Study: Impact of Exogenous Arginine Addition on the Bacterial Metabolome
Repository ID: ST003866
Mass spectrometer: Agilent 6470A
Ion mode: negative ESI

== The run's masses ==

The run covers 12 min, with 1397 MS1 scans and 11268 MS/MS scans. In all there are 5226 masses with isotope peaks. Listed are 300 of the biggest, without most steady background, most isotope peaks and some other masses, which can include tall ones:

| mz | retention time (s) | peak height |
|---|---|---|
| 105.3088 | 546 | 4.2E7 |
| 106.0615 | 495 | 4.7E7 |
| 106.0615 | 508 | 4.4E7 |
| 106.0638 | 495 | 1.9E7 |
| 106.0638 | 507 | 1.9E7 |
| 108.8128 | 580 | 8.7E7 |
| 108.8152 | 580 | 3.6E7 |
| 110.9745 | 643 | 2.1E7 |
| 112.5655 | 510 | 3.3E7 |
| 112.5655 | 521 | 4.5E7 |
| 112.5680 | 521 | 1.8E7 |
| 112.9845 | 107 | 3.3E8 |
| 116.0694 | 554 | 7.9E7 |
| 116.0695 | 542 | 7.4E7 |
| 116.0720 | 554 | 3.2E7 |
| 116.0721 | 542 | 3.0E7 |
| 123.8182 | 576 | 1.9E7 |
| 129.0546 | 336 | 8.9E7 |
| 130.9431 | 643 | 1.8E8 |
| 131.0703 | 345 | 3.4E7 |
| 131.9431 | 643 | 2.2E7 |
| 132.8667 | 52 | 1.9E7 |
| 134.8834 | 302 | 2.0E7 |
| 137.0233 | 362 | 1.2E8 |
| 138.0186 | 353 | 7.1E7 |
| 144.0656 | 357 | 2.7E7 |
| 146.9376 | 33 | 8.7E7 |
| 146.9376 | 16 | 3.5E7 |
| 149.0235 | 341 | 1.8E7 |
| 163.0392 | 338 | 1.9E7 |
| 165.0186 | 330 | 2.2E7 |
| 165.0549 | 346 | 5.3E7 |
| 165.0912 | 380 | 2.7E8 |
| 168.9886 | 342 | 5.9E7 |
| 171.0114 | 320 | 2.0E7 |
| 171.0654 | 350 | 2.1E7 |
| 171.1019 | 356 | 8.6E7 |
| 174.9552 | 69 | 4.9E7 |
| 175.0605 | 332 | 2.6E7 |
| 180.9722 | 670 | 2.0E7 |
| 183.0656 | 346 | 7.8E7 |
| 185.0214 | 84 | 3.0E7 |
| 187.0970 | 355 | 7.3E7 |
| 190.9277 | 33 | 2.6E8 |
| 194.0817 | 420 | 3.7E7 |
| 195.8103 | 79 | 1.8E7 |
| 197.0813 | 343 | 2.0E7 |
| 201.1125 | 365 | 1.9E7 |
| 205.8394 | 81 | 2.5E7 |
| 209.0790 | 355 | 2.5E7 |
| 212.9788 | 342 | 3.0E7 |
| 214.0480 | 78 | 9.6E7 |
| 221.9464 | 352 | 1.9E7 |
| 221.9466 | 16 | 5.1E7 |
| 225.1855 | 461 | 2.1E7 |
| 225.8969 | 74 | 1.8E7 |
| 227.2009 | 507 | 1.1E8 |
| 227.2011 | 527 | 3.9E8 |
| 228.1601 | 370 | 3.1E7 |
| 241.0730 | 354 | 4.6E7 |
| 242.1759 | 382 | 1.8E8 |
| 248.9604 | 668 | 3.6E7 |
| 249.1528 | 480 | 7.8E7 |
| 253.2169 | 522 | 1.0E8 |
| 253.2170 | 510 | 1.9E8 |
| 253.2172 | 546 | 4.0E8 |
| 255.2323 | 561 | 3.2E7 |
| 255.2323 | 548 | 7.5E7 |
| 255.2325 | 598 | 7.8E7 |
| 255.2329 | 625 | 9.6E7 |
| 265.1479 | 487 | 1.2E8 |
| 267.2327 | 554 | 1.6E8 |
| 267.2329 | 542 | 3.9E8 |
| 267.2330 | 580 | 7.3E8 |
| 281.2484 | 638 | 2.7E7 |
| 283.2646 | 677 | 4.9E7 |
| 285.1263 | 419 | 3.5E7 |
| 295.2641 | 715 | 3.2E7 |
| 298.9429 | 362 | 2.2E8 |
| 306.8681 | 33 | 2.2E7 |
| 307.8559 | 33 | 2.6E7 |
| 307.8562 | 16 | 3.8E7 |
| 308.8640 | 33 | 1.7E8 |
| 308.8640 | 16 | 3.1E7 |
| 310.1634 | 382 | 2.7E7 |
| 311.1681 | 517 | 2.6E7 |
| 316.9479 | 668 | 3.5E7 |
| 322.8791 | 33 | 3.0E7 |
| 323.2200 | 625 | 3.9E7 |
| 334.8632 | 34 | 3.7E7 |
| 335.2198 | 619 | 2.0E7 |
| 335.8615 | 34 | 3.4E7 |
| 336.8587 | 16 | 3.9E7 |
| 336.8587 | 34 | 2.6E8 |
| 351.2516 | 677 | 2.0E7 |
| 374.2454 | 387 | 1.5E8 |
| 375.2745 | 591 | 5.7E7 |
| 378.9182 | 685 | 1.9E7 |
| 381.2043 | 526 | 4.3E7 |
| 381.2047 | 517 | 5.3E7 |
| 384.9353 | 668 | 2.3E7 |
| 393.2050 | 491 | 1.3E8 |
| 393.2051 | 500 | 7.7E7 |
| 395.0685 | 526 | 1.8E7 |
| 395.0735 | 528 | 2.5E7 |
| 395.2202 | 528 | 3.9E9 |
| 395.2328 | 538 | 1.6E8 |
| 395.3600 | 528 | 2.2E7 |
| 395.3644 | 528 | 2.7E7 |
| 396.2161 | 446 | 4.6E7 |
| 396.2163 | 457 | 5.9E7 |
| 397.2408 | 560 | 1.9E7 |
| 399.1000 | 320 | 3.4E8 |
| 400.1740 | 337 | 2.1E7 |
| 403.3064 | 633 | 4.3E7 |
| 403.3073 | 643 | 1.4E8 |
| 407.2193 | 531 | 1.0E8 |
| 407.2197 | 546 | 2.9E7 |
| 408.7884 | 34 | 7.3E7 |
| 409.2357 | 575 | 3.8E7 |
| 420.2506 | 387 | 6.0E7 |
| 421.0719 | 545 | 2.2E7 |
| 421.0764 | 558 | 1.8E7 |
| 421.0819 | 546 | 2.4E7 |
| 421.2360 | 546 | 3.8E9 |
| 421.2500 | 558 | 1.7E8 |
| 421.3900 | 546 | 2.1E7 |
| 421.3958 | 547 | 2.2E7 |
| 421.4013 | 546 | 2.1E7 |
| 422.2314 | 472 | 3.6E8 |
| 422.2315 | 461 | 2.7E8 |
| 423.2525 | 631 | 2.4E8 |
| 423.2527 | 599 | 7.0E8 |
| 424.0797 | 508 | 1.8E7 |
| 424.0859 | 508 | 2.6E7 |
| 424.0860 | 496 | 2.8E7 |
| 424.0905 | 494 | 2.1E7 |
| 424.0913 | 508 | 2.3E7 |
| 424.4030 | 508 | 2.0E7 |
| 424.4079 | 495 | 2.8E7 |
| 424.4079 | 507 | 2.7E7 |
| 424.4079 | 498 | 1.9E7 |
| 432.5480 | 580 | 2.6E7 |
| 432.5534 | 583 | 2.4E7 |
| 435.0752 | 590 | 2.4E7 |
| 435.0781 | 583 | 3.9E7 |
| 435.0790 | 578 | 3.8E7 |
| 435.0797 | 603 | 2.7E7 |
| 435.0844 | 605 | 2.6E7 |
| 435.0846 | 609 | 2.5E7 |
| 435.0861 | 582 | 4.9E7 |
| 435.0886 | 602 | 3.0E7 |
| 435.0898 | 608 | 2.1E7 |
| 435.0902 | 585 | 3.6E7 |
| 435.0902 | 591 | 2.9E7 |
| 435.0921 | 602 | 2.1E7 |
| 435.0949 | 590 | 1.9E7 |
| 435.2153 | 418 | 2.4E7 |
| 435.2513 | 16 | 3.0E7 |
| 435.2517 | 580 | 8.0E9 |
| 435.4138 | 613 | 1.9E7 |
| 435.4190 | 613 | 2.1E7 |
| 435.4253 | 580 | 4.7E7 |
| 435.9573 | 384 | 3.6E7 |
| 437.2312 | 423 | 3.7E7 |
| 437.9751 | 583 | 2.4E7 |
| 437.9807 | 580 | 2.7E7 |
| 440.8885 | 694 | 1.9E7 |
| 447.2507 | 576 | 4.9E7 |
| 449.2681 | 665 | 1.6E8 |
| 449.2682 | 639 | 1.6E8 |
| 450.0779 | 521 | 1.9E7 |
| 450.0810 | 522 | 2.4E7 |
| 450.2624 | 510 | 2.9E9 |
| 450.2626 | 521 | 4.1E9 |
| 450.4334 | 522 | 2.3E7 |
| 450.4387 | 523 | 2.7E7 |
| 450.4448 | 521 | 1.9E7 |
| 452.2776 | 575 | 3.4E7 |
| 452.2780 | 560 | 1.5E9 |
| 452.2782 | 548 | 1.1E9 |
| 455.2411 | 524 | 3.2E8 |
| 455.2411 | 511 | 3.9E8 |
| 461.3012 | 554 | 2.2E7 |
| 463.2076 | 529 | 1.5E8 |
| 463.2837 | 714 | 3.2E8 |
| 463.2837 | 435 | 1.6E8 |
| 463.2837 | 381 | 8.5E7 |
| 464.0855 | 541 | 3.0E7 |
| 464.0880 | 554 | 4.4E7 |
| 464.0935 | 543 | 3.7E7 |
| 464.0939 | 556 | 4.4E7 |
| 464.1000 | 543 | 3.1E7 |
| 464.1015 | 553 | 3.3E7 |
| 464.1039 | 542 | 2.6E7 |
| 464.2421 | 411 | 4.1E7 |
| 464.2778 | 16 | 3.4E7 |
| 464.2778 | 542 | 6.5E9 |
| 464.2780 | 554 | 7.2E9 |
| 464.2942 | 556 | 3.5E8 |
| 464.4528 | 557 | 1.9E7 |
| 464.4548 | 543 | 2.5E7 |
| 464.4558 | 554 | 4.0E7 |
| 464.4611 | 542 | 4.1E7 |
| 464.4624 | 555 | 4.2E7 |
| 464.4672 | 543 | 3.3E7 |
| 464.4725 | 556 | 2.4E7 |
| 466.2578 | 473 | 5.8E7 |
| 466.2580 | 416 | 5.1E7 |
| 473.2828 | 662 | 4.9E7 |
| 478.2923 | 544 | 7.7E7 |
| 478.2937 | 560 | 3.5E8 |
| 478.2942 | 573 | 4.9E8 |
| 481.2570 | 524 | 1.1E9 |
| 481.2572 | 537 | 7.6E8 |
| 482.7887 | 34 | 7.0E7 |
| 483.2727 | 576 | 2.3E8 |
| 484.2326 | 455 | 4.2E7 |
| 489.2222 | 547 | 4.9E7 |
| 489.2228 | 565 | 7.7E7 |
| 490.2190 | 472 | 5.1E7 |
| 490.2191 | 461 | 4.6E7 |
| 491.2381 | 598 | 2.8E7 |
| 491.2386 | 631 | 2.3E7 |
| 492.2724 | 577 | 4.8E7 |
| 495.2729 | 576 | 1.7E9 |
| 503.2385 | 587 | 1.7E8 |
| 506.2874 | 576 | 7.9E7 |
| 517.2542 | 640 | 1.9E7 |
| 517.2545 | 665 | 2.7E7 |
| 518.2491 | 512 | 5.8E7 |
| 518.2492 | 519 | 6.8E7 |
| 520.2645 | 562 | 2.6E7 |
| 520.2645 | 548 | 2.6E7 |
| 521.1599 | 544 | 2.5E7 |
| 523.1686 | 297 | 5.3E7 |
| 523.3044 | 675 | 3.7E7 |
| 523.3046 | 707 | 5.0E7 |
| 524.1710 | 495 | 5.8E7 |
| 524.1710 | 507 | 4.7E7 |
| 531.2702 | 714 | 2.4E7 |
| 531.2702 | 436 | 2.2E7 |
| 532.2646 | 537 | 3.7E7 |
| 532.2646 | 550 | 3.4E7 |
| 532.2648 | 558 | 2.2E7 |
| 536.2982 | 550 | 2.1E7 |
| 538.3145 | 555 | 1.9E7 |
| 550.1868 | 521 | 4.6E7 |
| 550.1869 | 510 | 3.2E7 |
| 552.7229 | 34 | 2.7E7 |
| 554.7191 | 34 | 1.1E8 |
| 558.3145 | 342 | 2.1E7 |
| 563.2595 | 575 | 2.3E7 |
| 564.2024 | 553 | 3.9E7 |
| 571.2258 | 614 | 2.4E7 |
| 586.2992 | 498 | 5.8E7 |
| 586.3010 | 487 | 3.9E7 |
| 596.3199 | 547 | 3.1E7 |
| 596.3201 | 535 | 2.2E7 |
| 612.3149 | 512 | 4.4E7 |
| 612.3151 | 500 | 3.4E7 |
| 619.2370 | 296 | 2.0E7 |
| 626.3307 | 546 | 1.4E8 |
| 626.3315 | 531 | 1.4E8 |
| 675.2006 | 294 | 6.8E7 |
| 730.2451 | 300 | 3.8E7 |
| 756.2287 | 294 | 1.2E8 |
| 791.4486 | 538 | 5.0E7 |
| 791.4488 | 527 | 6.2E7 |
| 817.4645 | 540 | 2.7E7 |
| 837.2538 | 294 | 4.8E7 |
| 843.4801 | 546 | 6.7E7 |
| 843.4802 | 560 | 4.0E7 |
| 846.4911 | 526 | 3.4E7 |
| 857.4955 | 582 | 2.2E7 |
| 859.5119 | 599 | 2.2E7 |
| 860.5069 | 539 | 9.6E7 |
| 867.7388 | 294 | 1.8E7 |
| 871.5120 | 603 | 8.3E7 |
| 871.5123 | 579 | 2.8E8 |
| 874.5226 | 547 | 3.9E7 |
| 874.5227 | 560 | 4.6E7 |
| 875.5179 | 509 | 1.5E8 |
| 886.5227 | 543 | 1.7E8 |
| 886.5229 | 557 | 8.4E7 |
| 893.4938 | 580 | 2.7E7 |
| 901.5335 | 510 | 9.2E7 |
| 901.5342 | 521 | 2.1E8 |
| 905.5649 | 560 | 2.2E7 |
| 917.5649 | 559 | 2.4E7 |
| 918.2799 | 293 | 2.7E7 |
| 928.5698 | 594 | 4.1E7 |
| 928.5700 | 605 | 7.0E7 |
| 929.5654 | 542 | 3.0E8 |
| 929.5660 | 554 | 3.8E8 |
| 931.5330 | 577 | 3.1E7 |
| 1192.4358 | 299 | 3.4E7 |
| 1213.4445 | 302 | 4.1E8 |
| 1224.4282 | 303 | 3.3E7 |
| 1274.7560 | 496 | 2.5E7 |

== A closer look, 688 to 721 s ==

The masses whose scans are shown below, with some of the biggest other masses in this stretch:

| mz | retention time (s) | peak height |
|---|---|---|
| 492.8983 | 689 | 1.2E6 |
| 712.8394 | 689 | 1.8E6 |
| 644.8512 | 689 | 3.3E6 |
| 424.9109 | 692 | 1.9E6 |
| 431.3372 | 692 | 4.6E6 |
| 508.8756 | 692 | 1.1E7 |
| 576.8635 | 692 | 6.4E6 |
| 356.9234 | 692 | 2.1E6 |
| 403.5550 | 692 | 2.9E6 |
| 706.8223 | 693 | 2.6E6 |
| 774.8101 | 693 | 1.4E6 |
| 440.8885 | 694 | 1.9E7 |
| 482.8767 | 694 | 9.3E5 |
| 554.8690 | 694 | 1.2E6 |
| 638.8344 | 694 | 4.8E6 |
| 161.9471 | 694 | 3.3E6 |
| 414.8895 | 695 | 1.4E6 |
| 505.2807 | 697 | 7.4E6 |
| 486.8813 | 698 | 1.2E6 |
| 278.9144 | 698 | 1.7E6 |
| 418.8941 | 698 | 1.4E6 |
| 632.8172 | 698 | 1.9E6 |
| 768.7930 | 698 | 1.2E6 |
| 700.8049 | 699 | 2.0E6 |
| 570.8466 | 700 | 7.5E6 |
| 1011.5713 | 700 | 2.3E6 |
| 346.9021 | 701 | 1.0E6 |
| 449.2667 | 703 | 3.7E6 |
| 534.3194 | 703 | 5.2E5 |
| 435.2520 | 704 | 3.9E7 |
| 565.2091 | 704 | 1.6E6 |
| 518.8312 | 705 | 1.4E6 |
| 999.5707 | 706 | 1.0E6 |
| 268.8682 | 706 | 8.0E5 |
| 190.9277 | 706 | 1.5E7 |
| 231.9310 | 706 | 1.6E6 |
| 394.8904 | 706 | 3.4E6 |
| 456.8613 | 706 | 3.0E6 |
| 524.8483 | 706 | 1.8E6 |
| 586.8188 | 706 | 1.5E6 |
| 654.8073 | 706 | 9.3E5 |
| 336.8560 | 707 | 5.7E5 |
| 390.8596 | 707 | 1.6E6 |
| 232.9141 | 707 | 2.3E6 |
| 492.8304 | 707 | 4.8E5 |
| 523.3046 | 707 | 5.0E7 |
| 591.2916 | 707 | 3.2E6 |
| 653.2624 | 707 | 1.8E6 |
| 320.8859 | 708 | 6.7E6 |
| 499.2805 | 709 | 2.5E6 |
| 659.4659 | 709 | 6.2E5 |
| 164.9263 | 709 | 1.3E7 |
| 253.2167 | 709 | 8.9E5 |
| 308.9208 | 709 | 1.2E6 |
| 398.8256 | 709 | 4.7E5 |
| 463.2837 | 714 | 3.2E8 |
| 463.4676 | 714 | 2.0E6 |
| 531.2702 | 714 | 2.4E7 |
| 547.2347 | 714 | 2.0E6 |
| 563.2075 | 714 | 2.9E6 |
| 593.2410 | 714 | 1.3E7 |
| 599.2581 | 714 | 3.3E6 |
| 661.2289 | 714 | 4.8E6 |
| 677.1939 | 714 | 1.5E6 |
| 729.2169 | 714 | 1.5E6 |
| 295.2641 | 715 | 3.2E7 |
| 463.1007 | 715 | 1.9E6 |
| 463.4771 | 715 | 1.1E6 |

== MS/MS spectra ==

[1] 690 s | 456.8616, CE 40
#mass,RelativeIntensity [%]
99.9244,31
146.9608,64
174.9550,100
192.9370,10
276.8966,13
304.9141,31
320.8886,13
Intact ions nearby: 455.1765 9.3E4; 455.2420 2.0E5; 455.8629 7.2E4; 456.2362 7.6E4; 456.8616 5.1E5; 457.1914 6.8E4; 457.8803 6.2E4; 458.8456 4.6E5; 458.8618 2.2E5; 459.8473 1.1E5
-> Likely inorganic or metal-containing ion. Estimated probability 0.80.

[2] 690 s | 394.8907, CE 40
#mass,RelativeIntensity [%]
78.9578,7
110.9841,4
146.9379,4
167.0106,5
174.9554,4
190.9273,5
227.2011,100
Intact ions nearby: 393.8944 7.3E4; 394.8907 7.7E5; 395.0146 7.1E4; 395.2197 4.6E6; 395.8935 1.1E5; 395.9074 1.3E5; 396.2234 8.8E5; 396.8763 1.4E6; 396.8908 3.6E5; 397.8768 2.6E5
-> Likely inorganic or metal-containing ion. A better scan would help confirm this. Estimated probability 0.78. The spectrum may be mixed.

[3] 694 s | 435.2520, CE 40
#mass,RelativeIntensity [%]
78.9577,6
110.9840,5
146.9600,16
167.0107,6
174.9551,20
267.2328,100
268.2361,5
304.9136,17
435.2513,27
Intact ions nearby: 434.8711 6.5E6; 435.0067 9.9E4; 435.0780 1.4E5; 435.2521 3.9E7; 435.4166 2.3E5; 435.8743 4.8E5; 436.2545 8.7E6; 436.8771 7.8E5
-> Likely formula C21H41O7P ([M-H]-, ion C21H40O7P-). Estimated probability 0.80. Likely class: Glycerophospholipids.
Annotated peaks: 435.2513 = C21H40O7P- precursor | 267.2328 = C17H31O2- | 167.0107 = C4H8O5P- | 110.9840 = CH4O4P- | 78.9577 = O3P-
Structure candidates for C21H41O7P [M-H]-, most likely first: CCCCCCCC=CCCCCCCCC(=O)OCC(O)COP(=O)(O)OC (in silico) (15%) | not listed (85%)

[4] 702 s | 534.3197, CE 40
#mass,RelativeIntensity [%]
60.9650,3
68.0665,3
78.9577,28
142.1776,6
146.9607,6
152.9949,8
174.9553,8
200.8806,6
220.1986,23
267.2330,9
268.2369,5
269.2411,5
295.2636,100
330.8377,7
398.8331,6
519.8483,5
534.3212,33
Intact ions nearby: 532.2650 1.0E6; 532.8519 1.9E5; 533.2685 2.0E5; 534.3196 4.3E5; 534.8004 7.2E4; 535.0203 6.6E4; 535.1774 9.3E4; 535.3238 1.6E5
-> Best ion formula, uncertain: C26H49NO8P-. Estimated probability 0.68.
Annotated peaks: 534.3212 = C26H49NO8P- precursor | 295.2636 = C19H35O2- | 267.2330 = C17H31O2- | 152.9949 = C3H6O5P- | 78.9577 = O3P-
Structure candidates for C26H50NO8P [M-H]-, most likely first: CCCCCCCCCC=CCCCCCCCC(=O)OCC(O)COP(=O)(O)OCCNC(C)=O (26%) | CCCCCCCCCC=CCCCCCCCC(=O)NCCOP(=O)(O)OCC(O)COC(C)=O (5%) | not listed (69%)

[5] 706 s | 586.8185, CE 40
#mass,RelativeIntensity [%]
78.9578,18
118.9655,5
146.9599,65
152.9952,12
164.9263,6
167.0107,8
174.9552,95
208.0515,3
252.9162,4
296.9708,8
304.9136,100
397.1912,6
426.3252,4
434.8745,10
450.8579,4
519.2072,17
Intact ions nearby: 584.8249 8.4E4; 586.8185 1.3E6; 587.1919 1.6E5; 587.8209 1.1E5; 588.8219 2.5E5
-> Likely inorganic or metal-containing ion. Estimated probability 0.80.

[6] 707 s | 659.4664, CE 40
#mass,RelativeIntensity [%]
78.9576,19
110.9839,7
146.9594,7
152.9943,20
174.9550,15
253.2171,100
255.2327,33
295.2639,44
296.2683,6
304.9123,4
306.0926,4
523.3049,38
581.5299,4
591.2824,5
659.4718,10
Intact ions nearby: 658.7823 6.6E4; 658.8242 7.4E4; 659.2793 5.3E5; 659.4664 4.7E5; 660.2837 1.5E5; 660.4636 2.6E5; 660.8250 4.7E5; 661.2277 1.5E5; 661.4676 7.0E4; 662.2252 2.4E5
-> Probably PA 33:1, C36H69O8P, as [M-H]-. Estimated probability 0.89. The spectrum may be mixed.
Annotated peaks: 295.2639 = C19H35O2- | 255.2327 = C16H31O2- | 253.2171 = C16H29O2- | 152.9943 = C3H6O5P- | 110.9839 = CH4O4P- | 78.9576 = O3P-

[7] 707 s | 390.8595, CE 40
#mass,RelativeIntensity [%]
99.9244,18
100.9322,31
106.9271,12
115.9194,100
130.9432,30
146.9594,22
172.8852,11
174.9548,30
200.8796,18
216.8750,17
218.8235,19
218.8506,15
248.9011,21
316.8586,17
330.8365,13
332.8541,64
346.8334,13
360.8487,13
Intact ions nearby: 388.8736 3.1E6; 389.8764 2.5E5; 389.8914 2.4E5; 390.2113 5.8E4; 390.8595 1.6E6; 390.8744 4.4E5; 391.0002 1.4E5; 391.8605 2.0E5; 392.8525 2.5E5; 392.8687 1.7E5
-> Likely inorganic or metal-containing ion. Estimated probability 0.80.

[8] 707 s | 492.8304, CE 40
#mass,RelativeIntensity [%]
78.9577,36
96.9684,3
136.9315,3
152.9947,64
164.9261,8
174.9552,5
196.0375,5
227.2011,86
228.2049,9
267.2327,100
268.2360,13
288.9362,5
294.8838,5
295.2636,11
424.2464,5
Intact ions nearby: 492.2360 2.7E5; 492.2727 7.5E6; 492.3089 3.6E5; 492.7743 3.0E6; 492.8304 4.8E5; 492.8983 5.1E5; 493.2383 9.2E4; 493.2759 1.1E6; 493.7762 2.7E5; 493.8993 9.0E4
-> Likely inorganic or metal-containing ion. A better scan would help confirm this. Estimated probability 0.78. The spectrum may be mixed.

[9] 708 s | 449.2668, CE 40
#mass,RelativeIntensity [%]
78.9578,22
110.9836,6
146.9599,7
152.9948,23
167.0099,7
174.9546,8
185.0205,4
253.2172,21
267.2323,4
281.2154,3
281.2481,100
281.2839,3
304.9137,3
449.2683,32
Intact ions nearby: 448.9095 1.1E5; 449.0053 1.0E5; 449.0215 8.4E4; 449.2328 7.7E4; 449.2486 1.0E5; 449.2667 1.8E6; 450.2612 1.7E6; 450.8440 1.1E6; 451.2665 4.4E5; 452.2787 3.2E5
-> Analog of LPE 18:1; mass difference -29.0265, -CH3N. (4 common, 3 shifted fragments) Ion C22H42O7P-, neutral C22H43O7P. Treat the relationship as a lead only.
Annotated peaks: 449.2683 = C22H42O7P- precursor | 281.2839 = C19H37O- | 281.2481 = C18H33O2- | 185.0205 = C4H10O6P- | 167.0099 = C4H8O5P- | 152.9948 = C3H6O5P- | 110.9836 = CH4O4P- | 78.9578 = O3P-

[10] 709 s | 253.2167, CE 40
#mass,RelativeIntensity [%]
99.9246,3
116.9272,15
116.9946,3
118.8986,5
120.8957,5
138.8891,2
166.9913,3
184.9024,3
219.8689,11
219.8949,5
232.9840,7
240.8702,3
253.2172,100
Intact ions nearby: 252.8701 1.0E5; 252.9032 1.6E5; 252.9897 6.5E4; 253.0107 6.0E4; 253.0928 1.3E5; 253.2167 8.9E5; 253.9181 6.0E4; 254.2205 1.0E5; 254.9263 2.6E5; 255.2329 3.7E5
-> Composition C16H29O2-; not identified further. A better scan would help confirm this.

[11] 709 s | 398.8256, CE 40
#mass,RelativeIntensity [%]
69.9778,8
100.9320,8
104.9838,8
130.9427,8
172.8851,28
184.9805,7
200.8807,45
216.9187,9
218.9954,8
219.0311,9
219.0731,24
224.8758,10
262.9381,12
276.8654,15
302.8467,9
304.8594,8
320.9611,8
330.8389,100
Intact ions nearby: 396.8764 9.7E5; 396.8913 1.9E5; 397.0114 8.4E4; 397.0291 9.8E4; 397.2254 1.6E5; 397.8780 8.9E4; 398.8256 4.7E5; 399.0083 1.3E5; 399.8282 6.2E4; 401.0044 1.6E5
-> Likely inorganic or metal-containing ion. Estimated probability 0.80.

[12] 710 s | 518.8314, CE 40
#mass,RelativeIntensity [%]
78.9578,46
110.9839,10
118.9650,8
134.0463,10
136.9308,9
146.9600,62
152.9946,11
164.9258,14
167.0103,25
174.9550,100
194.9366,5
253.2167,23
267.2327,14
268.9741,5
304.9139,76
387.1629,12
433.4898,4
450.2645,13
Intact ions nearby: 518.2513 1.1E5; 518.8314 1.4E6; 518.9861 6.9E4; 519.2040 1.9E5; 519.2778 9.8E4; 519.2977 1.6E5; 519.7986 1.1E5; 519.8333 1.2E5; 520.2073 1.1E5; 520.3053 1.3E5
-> Likely inorganic or metal-containing ion. A better scan would help confirm this. Estimated probability 0.78.

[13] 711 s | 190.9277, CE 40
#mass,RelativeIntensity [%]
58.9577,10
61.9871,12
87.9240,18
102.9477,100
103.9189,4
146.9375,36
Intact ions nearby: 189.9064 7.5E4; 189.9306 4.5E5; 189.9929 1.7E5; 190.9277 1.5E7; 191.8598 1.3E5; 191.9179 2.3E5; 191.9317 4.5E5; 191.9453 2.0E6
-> Likely inorganic or metal-containing ion. Estimated probability 0.80.

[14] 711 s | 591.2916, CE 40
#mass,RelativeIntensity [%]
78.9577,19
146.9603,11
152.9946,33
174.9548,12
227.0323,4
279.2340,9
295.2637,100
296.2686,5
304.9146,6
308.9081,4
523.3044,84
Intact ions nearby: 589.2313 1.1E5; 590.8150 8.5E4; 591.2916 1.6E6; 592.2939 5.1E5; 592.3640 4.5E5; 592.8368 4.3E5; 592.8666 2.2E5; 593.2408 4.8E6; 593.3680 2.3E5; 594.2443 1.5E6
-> A weak lead: LPG 19:1, C25H49O9P, [M-H+HCOONa]-. Another ion of the same compound would help confirm this. Estimated probability 0.62.
Annotated peaks: 295.2637 = C19H35O2- | 78.9577 = O3P-

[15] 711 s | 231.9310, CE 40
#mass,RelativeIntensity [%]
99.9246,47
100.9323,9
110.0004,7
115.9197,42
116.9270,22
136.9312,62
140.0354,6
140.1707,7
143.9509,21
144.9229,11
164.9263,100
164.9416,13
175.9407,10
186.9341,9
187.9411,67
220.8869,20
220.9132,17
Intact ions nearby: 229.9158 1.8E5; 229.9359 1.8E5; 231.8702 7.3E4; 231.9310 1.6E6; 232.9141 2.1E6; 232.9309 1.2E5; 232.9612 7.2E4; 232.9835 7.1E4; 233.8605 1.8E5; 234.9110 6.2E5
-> Likely inorganic or metal-containing ion. Estimated probability 0.80.

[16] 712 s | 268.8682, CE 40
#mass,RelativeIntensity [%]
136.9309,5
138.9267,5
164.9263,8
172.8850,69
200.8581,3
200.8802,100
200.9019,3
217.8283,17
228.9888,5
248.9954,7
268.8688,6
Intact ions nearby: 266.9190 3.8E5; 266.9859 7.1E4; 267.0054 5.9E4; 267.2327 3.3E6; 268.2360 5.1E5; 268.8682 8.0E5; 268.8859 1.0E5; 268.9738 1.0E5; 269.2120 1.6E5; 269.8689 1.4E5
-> Likely inorganic or metal-containing ion. Estimated probability 0.80. The spectrum may be mixed.

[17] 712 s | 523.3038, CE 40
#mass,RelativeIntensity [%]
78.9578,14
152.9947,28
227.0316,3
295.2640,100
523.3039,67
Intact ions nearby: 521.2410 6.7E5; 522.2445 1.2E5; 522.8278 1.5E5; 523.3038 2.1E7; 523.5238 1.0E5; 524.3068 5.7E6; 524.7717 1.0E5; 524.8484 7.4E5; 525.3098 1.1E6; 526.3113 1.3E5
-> Comes out with scan 14, and the two masses fit one molecule, C25H49O9P, as [M-H+HCOONa]- there and [M-H]- here. LPG 19:1, C25H49O9P, [M-H]-; lysophosphatidylglycerol by its class-specific fragments. The chain is known only by its carbons and double bonds.
Annotated peaks: 523.3039 = C25H48O9P- precursor | 295.2640 = C19H35O2- | 152.9947 = C3H6O5P- | 78.9578 = O3P-

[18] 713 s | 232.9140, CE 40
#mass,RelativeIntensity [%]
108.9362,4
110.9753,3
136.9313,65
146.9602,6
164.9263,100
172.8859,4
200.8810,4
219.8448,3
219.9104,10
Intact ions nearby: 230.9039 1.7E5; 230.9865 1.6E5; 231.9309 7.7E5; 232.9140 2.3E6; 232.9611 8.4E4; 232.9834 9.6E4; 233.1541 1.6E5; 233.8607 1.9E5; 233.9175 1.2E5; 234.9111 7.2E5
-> Likely inorganic or metal-containing ion. Estimated probability 0.80.

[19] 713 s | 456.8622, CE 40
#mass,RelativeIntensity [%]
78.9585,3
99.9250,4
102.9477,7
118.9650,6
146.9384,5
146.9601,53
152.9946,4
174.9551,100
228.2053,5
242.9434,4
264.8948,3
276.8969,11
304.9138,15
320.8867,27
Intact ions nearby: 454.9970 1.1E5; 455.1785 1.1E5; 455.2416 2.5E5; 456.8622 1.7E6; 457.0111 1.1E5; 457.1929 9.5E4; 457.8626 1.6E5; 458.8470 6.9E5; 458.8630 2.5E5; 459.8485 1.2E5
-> Likely inorganic or metal-containing ion. Estimated probability 0.80.

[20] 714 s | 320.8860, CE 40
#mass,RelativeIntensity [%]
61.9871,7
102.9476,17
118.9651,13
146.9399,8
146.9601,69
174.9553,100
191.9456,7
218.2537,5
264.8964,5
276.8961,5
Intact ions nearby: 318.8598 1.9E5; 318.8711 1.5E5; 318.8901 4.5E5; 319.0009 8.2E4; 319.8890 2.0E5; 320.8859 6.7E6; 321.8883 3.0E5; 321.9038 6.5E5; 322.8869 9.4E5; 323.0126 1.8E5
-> Likely inorganic or metal-containing ion. Estimated probability 0.80.

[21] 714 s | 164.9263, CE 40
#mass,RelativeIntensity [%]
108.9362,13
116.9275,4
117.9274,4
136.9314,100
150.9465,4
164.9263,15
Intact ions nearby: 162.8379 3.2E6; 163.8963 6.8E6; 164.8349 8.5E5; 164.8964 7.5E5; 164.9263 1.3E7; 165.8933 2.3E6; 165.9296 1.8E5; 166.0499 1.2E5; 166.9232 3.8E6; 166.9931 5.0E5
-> Likely inorganic or metal-containing ion. Estimated probability 0.80.

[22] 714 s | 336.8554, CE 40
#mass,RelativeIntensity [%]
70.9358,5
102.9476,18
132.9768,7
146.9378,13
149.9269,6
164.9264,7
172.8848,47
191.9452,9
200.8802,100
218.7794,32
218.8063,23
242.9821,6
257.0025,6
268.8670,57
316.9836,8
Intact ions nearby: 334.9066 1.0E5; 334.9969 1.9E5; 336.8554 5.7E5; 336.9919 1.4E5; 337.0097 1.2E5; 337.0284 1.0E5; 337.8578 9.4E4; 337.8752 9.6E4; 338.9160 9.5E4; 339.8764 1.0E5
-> Likely inorganic or metal-containing ion. Estimated probability 0.80.

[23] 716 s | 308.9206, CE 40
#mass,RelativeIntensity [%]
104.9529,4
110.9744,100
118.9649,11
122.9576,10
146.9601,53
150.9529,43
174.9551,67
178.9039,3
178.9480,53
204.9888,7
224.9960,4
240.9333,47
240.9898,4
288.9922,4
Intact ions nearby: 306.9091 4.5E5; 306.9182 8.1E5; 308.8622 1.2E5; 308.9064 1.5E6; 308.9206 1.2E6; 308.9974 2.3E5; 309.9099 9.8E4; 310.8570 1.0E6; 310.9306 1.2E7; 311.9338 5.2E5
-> Likely inorganic or metal-containing ion. Estimated probability 0.80. The spectrum may be mixed.

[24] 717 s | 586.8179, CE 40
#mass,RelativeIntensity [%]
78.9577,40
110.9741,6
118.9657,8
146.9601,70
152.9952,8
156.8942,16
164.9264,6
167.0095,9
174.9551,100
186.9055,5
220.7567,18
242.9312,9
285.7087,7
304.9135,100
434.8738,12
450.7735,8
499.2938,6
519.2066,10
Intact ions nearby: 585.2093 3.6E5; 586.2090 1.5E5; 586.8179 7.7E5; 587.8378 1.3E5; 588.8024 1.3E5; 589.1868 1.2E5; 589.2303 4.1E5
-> Likely inorganic or metal-containing ion. Estimated probability 0.80.

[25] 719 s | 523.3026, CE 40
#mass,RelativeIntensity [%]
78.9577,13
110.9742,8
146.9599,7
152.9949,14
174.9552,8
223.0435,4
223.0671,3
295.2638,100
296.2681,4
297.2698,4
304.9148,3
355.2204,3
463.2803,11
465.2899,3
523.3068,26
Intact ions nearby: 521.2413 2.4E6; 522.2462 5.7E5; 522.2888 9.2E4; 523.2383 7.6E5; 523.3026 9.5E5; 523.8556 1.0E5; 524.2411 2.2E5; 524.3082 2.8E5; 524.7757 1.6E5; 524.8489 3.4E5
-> Comes out with scan 14, and together they fit one molecule, C25H49O9P, as [M-H+HCOONa]- there and [M-H]- here. The ion is then C25H48O9P-.
Annotated peaks: 523.3068 = C25H48O9P- precursor | 463.2803 = C23H44O7P- | 295.2638 = C19H35O2- | 152.9949 = C3H6O5P- | 78.9577 = O3P-

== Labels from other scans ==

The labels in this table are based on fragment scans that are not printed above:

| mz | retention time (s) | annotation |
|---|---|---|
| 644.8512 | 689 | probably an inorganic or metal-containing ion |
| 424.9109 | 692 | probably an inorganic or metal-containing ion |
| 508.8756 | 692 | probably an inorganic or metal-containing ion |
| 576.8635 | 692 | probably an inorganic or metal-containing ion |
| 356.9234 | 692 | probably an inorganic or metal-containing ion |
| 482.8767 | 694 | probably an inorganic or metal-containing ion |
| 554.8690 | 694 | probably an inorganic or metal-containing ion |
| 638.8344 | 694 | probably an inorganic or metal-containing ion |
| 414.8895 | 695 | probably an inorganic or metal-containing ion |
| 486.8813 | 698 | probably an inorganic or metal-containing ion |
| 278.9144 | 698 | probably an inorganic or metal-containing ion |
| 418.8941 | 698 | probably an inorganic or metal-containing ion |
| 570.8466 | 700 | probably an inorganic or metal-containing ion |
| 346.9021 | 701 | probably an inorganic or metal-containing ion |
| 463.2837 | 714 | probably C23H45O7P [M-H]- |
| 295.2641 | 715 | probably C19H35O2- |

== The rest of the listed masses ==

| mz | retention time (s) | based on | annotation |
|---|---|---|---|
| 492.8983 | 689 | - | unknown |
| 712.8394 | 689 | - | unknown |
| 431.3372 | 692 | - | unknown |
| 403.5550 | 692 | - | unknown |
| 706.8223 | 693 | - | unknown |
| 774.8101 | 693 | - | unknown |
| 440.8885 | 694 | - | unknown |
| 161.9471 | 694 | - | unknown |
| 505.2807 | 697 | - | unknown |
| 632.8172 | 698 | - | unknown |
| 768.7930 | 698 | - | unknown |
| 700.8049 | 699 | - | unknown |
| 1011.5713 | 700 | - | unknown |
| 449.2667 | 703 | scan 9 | C22H42O7P- |
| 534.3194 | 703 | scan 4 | tentatively C26H49NO8P- |
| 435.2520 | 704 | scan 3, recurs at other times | probably C21H41O7P [M-H]- (perhaps background, or a peak's tail) |
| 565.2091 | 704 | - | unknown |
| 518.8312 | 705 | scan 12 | probably an inorganic or metal-containing ion |
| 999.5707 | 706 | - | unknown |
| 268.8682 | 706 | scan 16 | probably an inorganic or metal-containing ion |
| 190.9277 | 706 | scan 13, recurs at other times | probably an inorganic or metal-containing ion (perhaps background, or a peak's tail) |
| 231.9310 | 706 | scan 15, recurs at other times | probably an inorganic or metal-containing ion (perhaps background, or a peak's tail) |
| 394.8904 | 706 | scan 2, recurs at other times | probably an inorganic or metal-containing ion (perhaps background, or a peak's tail) |
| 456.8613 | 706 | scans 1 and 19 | probably an inorganic or metal-containing ion |
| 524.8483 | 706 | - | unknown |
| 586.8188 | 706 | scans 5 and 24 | probably an inorganic or metal-containing ion |
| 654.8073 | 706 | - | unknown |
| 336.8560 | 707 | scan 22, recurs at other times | probably an inorganic or metal-containing ion (perhaps background, or a peak's tail) |
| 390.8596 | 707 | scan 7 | probably an inorganic or metal-containing ion |
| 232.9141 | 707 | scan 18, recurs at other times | probably an inorganic or metal-containing ion (perhaps background, or a peak's tail) |
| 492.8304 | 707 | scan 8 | probably an inorganic or metal-containing ion |
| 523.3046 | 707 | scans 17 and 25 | LPG 19:1, C25H49O9P [M-H]- |
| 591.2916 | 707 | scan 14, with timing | probably [M-H+HCOONa]- of the molecule that gives 523.3046 (LPG 19:1) |
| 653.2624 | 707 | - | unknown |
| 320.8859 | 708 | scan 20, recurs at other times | probably an inorganic or metal-containing ion (perhaps background, or a peak's tail) |
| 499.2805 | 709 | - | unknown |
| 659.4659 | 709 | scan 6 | likely PA 33:1, C36H69O8P [M-H]- (the spectrum may be mixed) |
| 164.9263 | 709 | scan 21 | probably an inorganic or metal-containing ion |
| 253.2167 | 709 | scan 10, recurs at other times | probably C16H29O2- (perhaps background, or a peak's tail) |
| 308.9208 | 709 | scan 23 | probably an inorganic or metal-containing ion |
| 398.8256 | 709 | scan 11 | probably an inorganic or metal-containing ion |
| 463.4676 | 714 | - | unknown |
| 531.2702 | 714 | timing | probably [M-H+HCOONa]- of the molecule that gives 463.2837 (C23H45O7P) |
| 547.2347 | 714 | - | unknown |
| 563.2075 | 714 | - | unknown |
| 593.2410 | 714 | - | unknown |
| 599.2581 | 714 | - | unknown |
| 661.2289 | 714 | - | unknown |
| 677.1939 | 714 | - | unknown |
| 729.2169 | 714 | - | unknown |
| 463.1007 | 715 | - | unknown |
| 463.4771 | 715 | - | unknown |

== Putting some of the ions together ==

- At 707 s, 2 masses probably come from one molecule, LPG 19:1 (C25H49O9P): 523.3046 [M-H]- and 591.2916 [M-H+HCOONa]-.
- At 714 s, 2 masses probably come from one molecule, C23H45O7P: 463.2837 [M-H]- and 531.2702 [M-H+HCOONa]-.